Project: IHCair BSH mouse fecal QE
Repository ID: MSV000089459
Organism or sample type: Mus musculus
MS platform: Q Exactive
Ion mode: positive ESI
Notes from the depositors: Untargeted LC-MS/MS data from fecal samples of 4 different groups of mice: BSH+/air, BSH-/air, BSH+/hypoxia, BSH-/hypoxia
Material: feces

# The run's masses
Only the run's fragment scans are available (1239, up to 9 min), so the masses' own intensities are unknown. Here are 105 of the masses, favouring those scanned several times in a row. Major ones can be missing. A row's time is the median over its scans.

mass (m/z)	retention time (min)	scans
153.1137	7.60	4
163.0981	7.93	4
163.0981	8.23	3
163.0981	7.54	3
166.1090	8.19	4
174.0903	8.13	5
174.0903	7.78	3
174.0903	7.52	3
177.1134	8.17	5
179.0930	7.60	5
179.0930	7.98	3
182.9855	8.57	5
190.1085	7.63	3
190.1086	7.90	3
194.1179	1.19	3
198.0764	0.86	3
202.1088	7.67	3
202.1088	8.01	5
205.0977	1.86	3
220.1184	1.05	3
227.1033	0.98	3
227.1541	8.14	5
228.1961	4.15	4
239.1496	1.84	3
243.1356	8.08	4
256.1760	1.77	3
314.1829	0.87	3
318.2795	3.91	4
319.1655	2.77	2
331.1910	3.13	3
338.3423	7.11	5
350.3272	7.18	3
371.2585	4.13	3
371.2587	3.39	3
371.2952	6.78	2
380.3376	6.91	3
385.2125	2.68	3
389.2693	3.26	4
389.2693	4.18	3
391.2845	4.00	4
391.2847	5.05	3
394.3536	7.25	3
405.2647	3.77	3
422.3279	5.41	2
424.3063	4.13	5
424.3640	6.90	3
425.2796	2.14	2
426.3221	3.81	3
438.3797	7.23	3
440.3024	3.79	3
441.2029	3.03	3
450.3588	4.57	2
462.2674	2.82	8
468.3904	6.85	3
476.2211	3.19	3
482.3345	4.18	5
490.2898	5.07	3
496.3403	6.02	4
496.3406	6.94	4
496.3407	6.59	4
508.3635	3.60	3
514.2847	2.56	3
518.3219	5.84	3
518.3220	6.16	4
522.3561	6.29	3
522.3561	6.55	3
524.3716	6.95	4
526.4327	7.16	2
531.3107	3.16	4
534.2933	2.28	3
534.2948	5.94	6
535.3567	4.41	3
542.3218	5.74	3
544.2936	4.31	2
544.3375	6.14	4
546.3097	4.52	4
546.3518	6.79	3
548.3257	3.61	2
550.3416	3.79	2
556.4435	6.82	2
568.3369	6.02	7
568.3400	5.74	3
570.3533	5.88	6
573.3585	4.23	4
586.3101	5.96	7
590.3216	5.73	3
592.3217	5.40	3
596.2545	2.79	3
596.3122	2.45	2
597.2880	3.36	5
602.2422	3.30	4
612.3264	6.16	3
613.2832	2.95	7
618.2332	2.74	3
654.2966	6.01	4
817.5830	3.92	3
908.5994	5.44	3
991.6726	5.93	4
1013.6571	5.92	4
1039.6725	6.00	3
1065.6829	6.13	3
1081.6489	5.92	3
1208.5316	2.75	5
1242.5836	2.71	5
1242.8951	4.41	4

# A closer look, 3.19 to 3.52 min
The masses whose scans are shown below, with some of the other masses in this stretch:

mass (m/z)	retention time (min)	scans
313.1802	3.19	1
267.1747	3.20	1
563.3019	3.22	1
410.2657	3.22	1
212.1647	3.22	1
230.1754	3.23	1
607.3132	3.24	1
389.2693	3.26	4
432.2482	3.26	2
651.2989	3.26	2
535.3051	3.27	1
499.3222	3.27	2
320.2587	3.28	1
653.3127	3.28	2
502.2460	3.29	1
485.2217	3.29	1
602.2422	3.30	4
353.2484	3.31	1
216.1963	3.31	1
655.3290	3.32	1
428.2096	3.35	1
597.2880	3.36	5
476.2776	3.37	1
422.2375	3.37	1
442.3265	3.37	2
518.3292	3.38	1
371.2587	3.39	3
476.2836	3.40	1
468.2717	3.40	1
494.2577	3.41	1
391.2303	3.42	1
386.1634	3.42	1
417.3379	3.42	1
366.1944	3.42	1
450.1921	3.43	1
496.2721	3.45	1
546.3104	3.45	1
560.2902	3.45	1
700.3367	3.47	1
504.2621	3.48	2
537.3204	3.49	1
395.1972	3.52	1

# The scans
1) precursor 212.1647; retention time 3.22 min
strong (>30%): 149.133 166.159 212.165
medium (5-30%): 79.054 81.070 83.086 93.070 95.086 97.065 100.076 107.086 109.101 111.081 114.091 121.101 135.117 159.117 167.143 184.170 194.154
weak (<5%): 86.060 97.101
Ion formula C12H22NO2+; adduct and structure open. Confidence 1.00.
Fragment ions: 212.165 C12H22NO2+ (precursor); 194.154 C12H20NO+ loss of H2O; 184.170 C11H22NO+ loss of CO; 167.143 C11H19O+ loss of CH3NO; 166.159 C11H20N+ loss of CH2O2; 159.117 C12H15+ loss of 2 H2O + NH3; 149.133 C11H17+ loss of CH5NO2; 135.117 C10H15+ loss of C2H7NO2; 121.101 C9H13+ loss of C3H9NO2; 114.091 C6H12NO+ loss of C6H10O; 111.081 C7H11O+; 109.101 C8H13+; 107.086 C8H11+; 100.076 C5H10NO+; 97.101 C7H13+; 97.065 C6H9O+; 95.086 C7H11+; 93.070 C7H9+; 86.060 C4H8NO+; 83.086 C6H11+; 81.070 C6H9+; 79.054 C6H7+

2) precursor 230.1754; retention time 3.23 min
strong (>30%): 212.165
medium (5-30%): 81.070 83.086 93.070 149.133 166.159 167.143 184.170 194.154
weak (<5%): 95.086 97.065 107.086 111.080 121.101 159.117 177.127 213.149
C12H24NO3+; most likely C12H23NO3 as [M+H]+. No structure assigned. Confidence 0.98. Class: Fatty Acyls.
Fragment ions: 212.165 C12H22NO2+ loss of H2O; 194.154 C12H20NO+ loss of 2 H2O; 184.170 C11H22NO+ loss of CH2O2; 167.143 C11H19O+ loss of CH5NO2; 166.159 C11H20N+ loss of CH2O2 + H2O; 149.133 C11H17+; 107.086 C8H11+; 93.070 C7H9+; 83.086 C6H11+; 81.070 C6H9+
Structure candidates for C12H23NO3 [M+H]+, most likely first: 12-amino-12-oxododecanoic acid, NC(=O)CCCCCCCCCCC(=O)O (in silico) 0.21; none of these 0.79

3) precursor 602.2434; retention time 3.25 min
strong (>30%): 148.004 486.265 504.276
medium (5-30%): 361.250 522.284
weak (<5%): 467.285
C26H45NO9S2, [M+Na]+: CC(CCC(=O)NCCS(=O)(=O)O)C1CCC2C3CCC4CC(OS(=O)(=O)O)CCC4(C)C3CC(O)C12C or an isomer (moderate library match). Could also be CC(CCC(=O)NCCS(=O)(=O)O)C1CCC2C3C(O)CC4CC(OS(=O)(=O)O)CCC4(C)C3CCC12C.
Fragment ions: 522.284 C26H45NNaO6S+ loss of SO3; 504.276 C26H43NNaO5S+ loss of H2O4S

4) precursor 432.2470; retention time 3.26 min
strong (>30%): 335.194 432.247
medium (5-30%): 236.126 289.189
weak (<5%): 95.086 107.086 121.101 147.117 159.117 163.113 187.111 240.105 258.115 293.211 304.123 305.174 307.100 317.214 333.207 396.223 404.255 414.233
C21H35N3NaO5+; most likely C21H35N3O5 as [M+Na]+. No structure assigned. Confidence 0.90. Class: Carboxylic acids and derivatives. This ion alone may not settle the call.
Fragment ions: 432.247 C21H35N3NaO5+ (precursor); 335.194 C16H28N2NaO4+ loss of C5H7NO; 293.211 C18H29O3+; 289.189 C15H26N2NaO2+; 236.126 C11H19NNaO3+; 107.086 C8H11+; 95.086 C7H11+

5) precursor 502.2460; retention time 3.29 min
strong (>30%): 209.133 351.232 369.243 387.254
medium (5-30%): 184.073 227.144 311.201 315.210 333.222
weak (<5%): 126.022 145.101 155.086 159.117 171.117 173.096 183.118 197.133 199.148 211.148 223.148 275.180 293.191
C24H40NO8S+; most likely C24H36O8S as [M+NH4]+. No structure assigned.

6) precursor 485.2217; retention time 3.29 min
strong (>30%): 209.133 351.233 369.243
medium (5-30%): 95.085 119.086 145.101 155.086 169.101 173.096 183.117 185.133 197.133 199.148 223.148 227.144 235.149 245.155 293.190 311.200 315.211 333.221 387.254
C24H37O8S+; most likely C24H36O8S as [M+H]+. No structure assigned.

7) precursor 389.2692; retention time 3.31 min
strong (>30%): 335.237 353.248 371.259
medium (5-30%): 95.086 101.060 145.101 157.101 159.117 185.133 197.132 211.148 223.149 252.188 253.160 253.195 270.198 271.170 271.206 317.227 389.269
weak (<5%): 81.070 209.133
Ion formula C24H37O4+; adduct and structure open. Confidence 1.00.
Fragment ions: 389.269 C24H37O4+ (precursor); 371.259 C24H35O3+ loss of H2O; 353.248 C24H33O2+ loss of 2 H2O; 335.237 C24H31O+ loss of 3 H2O; 317.227 C24H29+; 271.206 C19H27O+; 271.170 C18H23O2+; 270.198 C19H26O+•; 253.195 C19H25+; 252.188 C19H24+•; 211.148 C16H19+; 209.133 C16H17+; 197.132 C15H17+; 185.133 C14H17+; 159.117 C12H15+; 157.101 C12H13+; 145.101 C11H13+; 101.060 C5H9O2+; 95.086 C7H11+; 81.070 C6H9+

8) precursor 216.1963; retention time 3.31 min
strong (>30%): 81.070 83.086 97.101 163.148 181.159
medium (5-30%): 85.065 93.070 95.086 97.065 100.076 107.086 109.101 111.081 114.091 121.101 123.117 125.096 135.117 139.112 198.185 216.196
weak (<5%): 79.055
Ion formula C12H26NO2+; adduct and structure open. Confidence 1.00.
Fragment ions: 216.196 C12H26NO2+ (precursor); 198.185 C12H24NO+ loss of H2O; 181.159 C12H21O+ loss of H2O + NH3; 163.148 C12H19+ loss of 2 H2O + NH3; 139.112 C9H15O+; 135.117 C10H15+; 123.117 C9H15+; 121.101 C9H13+; 114.091 C6H12NO+; 111.081 C7H11O+; 109.101 C8H13+; 107.086 C8H11+; 100.076 C5H10NO+; 97.101 C7H13+; 97.065 C6H9O+; 95.086 C7H11+; 93.070 C7H9+; 85.065 C5H9O+; 83.086 C6H11+; 81.070 C6H9+; 79.055 C6H7+

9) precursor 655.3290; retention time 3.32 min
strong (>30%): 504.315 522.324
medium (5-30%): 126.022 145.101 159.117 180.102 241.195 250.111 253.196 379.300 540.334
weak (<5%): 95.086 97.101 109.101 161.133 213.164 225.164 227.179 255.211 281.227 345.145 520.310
C29H55N2O10S2+; most likely C29H51NO10S2 as [M+NH4]+. No structure assigned. Confidence 0.93. Class: Steroids and steroid derivatives.
Fragment ions: 504.315 C25H46NO9+; 253.196 C19H25+; 250.111 C10H20NO4S+; 241.195 C18H25+; 227.179 C17H23+; 180.102 C10H14NO2+; 159.117 C12H15+; 145.101 C11H13+; 126.022 C2H8NO3S+; 109.101 C8H13+
Structure candidates for C29H51NO10S2 [M+NH4]+, most likely first: CC(CCCC(C)C1CCC2C3C(O)CC4CC(OS(=O)(=O)O)CCC4(C)C3CC(O)C12C)C(=O)NCCS(=O)(=O)O (in silico) 0.12; CC(CCCC(C)C1CCC2C3C(OS(=O)(=O)O)CC4CC(O)CCC4(C)C3CC(O)C12C)C(=O)NCCS(=O)(=O)O (in silico) 0.05; none of these 0.83

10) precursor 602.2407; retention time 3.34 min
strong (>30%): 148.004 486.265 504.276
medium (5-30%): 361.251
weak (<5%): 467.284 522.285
C26H45NO9S2, [M+Na]+: CC(CCC(=O)NCCS(=O)(=O)O)C1CCC2C3CCC4CC(OS(=O)(=O)O)CCC4(C)C3CC(O)C12C or an isomer (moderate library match). The isomer CC(CCC(=O)NCCS(=O)(=O)O)C1CCC2C3C(O)CC4CC(OS(=O)(=O)O)CCC4(C)C3CCC12C fits about as well.
Fragment ions: 522.285 C26H45NNaO6S+ loss of SO3; 504.276 C26H43NNaO5S+ loss of H2O4S

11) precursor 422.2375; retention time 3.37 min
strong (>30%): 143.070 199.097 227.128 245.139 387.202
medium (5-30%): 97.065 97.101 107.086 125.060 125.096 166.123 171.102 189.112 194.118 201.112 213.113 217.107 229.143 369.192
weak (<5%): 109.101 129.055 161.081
Tentative composition C19H36NO9+.
Fragment ions: 387.202 C19H31O8+ loss of H2O + NH3; 369.192 C19H29O7+ loss of 2 H2O + NH3; 245.139 C12H21O5+; 229.143 C12H21O4+; 227.128 C12H19O4+; 217.107 C10H17O5+; 213.113 C11H17O4+; 201.112 C10H17O4+; 199.097 C10H15O4+; 194.118 C11H16NO2+; 189.112 C9H17O4+; 171.102 C9H15O3+; 166.123 C10H16NO+; 161.081 C7H13O4+; 143.070 C7H11O3+; 129.055 C6H9O3+; 125.096 C8H13O+; 125.060 C7H9O2+; 109.101 C8H13+; 107.086 C8H11+; 97.101 C7H13+; 97.065 C6H9O+

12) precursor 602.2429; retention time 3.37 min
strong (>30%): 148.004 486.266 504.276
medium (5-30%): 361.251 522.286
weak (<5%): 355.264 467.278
Level 3: C26H45NO9S2 | [M+Na]+ | O=S(=O)(O)CCNC(=O)CCC(C)C1CCC2C3CCC4CC(OS(=O)(=O)O)CCC4(C)C3CC(O)C12C or isomer The isomer CC(CCC(=O)NCCS(=O)(=O)O)C1CCC2C3C(O)CC4CC(OS(=O)(=O)O)CCC4(C)C3CCC12C fits about as well.
Fragment ions: 522.286 C26H45NNaO6S+ loss of SO3; 504.276 C26H43NNaO5S+ loss of H2O4S; 467.278 C24H44NaO5S+

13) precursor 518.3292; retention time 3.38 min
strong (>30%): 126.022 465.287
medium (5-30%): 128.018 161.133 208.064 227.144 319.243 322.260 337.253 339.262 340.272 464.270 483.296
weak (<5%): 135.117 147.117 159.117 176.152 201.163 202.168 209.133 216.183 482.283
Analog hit: Taurochenodeoxycholic acid | CC(CCC(=O)NCCS(=O)(=O)O)C1CCC2C3C(O)CC4CC(O)CCC4(C)C3CCC12C | [M+NH4]+ | delta +0.9952 | +N -CH. Formula C25H44N2O6S, [M+NH4]+. The scaffold is a hypothesis.
Fragment ions: 322.260 C16H36NO5+; 208.064 C7H14NO4S+; 201.163 C15H21+; 161.133 C12H17+; 159.117 C12H15+; 147.117 C11H15+; 135.117 C10H15+; 126.022 C2H8NO3S+

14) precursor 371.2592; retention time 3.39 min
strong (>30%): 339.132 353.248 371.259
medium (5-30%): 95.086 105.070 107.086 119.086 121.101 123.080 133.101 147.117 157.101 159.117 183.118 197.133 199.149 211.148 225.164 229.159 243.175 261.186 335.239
Ion formula C24H35O3+; adduct and structure open. Confidence 1.00. Class: Steroids and steroid derivatives.
Fragment ions: 371.259 C24H35O3+ (precursor); 353.248 C24H33O2+ loss of H2O; 335.239 C24H31O+ loss of 2 H2O; 261.186 C17H25O2+; 243.175 C17H23O+; 229.159 C16H21O+; 225.164 C17H21+; 211.148 C16H19+; 199.149 C15H19+; 197.133 C15H17+; 183.118 C14H15+; 159.117 C12H15+; 157.101 C12H13+; 147.117 C11H15+; 133.101 C10H13+; 123.080 C8H11O+; 121.101 C9H13+; 119.086 C9H11+; 107.086 C8H11+; 105.070 C8H9+; 95.086 C7H11+

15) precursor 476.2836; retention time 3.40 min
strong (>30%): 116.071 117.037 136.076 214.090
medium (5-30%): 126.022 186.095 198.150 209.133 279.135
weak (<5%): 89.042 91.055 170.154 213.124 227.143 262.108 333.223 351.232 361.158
Tentative formulas, best first: C27H42NO4S+, score 0.73. If C27H42NO4S+: assigned ions: 214.090 C10H16NO2S+, 209.133 C16H17+, 198.150 C11H20NO2+, 186.095 C9H16NOS+, 136.076 C8H10NO+, 126.022 C2H8NO3S+, 117.037 C5H9OS+, 116.071 C5H10NO2+.

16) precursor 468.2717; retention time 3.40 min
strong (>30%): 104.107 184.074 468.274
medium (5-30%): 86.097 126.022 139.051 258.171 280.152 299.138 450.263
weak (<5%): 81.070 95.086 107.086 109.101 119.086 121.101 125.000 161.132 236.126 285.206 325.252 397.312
Tentative formulas, best first: C23H38N3O7+, score 0.41. Mass differences fit H2O to 450.263. Small ions: 104.107 C5H14NO+, 86.097 C5H12N+. Possible markers: 104.107 (choline).

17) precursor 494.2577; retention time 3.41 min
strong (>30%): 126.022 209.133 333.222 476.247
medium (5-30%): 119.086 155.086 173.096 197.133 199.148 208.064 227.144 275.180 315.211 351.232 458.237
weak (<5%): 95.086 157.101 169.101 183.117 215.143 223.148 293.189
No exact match. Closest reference: Taurocholic acid, CC(CCC(=O)NCCS(=O)(=O)O)C1CCC2C3C(O)CC4CC(O)CCC4(C)C3CC(O)C12C ([M+H-2H2O]+ 480.2778), shifted by +13.9793 (+O -H2). That gives C26H40NO6S+. Treat the relationship as a lead only.
Fragment ions: 476.247 C26H38NO5S+ loss of H2O; 351.232 C24H31O2+; 333.222 C24H29O+; 227.144 C16H19O+; 223.148 C17H19+; 215.143 C15H19O+; 209.133 C16H17+; 208.064 C7H14NO4S+; 199.148 C15H19+; 197.133 C15H17+; 183.117 C14H15+; 173.096 C12H13O+; 169.101 C13H13+; 157.101 C12H13+; 126.022 C2H8NO3S+; 119.086 C9H11+; 95.086 C7H11+

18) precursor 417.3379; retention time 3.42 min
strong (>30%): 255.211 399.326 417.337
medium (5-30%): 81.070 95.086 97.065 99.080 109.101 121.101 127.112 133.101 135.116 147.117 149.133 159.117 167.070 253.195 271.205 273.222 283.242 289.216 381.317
Ion formula C27H45O3+; adduct and structure open. Confidence 1.00. Class: Steroids and steroid derivatives.
Fragment ions: 417.337 C27H45O3+ (precursor); 399.326 C27H43O2+ loss of H2O; 381.317 C27H41O+ loss of 2 H2O; 289.216 C19H29O2+; 283.242 C21H31+; 273.222 C19H29O+; 271.205 C19H27O+; 255.211 C19H27+; 167.070 C9H11O3+; 159.117 C12H15+; 149.133 C11H17+; 147.117 C11H15+; 135.116 C10H15+; 133.101 C10H13+; 127.112 C8H15O+; 121.101 C9H13+; 109.101 C8H13+; 99.080 C6H11O+; 97.065 C6H9O+; 95.086 C7H11+; 81.070 C6H9+

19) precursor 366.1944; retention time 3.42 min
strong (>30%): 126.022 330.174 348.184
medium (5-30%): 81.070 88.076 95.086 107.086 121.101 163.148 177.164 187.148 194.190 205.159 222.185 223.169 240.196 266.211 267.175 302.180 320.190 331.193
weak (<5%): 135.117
C16H32NO6S+; most likely C16H31NO6S as [M+H]+. No structure assigned. Confidence 0.96.
Fragment ions: 348.184 C16H30NO5S+ loss of H2O; 330.174 C16H28NO4S+ loss of 2 H2O; 320.190 C15H30NO4S+ loss of CH2O2; 302.180 C15H28NO3S+ loss of CH2O2 + H2O; 266.211 C16H28NO2+; 240.196 C14H26NO2+; 223.169 C14H23O2+; 222.185 C14H24NO+; 205.159 C14H21O+; 194.190 C13H24N+; 187.148 C14H19+; 177.164 C13H21+; 163.148 C12H19+; 135.117 C10H15+; 126.022 C2H8NO3S+; 121.101 C9H13+; 107.086 C8H11+; 95.086 C7H11+; 88.076 C4H10NO+; 81.070 C6H9+
Structure candidates for C16H31NO6S [M+H]+, most likely first: O=C(O)CCCCCCCCCCCCC(=O)NCCS(=O)(=O)O (in silico) 0.18; none of these 0.82

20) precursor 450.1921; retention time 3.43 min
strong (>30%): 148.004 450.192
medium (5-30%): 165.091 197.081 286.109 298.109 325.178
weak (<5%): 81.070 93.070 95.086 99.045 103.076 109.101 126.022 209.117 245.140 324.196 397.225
C21H33NNaO6S+; most likely C21H33NO6S as [M+Na]+. No structure assigned. Confidence 0.95.
Fragment ions: 450.192 C21H33NNaO6S+ (precursor); 325.178 C19H26NaO3+; 298.109 C12H21NNaO4S+; 286.109 C11H21NNaO4S+; 197.081 C10H13O4+; 165.091 C10H13O2+; 95.086 C7H11+
Structure candidates for C21H33NO6S [M+Na]+, most likely first: Cc1c(C)c2c(c(C)c1O)CCC(C)(CCCC(C)C(=O)NCCS(=O)(=O)O)O2 (in silico) 0.19; none of these 0.81

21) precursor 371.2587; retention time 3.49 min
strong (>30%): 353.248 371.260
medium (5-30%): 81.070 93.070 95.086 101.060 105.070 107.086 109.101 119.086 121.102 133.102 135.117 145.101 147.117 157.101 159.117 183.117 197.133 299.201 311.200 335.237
Ion formula C24H35O3+; adduct and structure open. Confidence 1.00.
Fragment ions: 371.260 C24H35O3+ (precursor); 353.248 C24H33O2+ loss of H2O; 335.237 C24H31O+ loss of 2 H2O; 311.200 C21H27O2+ loss of C3H8O; 299.201 C20H27O2+ loss of C4H8O; 197.133 C15H17+; 183.117 C14H15+; 159.117 C12H15+; 157.101 C12H13+; 147.117 C11H15+; 145.101 C11H13+; 135.117 C10H15+; 133.102 C10H13+; 121.102 C9H13+; 119.086 C9H11+; 109.101 C8H13+; 107.086 C8H11+; 105.070 C8H9+; 101.060 C5H9O2+; 95.086 C7H11+; 93.070 C7H9+; 81.070 C6H9+

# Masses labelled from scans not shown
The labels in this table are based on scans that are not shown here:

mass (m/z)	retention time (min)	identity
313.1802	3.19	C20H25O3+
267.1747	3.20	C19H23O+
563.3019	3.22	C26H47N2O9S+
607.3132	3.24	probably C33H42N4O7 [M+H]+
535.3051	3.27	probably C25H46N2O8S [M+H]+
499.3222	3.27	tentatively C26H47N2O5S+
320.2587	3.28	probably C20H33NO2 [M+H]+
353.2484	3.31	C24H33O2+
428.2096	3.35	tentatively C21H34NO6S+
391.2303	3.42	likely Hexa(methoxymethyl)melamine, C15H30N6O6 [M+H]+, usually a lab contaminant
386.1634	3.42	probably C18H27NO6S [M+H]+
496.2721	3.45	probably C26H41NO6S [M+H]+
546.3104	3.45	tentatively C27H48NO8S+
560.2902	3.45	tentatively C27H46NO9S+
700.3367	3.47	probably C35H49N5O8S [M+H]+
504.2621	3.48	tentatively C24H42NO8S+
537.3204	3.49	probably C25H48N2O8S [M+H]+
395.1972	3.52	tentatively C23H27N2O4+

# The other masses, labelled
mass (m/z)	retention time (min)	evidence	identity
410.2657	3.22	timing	probably [M+H]+ of the molecule that gives 432.2482 (C21H35N3O5)
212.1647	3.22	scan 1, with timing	probably [M+H-H2O]+ of the molecule that gives 230.1754 (C12H23NO3)
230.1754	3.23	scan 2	probably C12H23NO3 [M+H]+
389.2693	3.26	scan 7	C24H37O4+
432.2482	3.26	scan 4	probably C21H35N3O5 [M+Na]+
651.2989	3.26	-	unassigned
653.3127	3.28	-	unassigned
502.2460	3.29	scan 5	probably C24H36O8S [M+NH4]+
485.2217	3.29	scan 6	probably C24H36O8S [M+H]+
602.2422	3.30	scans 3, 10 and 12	tentatively CC(CCC(=O)NCCS(=O)(=O)O)C1CCC2C3CCC4CC(OS(=O)(=O)O)CCC4(C)C3CC(O)C12C or an isomer, C26H45NO9S2 [M+Na]+
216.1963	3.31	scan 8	C12H26NO2+
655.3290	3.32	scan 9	probably C29H51NO10S2 [M+NH4]+
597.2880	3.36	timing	probably [M+NH4]+ of the molecule that gives 602.2422 (C26H45NO9S2)
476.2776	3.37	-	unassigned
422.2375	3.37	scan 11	tentatively C19H36NO9+
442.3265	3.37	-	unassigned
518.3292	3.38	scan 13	probably C25H44N2O6S [M+NH4]+
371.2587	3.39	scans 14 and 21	C24H35O3+
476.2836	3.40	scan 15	unassigned
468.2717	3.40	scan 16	unassigned
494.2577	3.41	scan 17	C26H40NO6S+
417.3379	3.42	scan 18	C27H45O3+
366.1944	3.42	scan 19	probably C16H31NO6S [M+H]+
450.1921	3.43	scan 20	probably C21H33NO6S [M+Na]+

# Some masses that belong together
- At 3.23 min, 2 masses probably come from one molecule, C12H23NO3: 230.1754 [M+H]+ and 212.1647 [M+H-H2O]+.
- At 3.26 min, 2 masses probably come from one molecule, C21H35N3O5: 432.2482 [M+Na]+ and 410.2657 [M+H]+.
- At 3.30 min, 2 masses probably come from one molecule, tentatively CC(CCC(=O)NCCS(=O)(=O)O)C1CCC2C3CCC4CC(OS(=O)(=O)O)CCC4(C)C3CC(O)C12C or an isomer (C26H45NO9S2): 602.2422 [M+Na]+ and 597.2880 [M+NH4]+.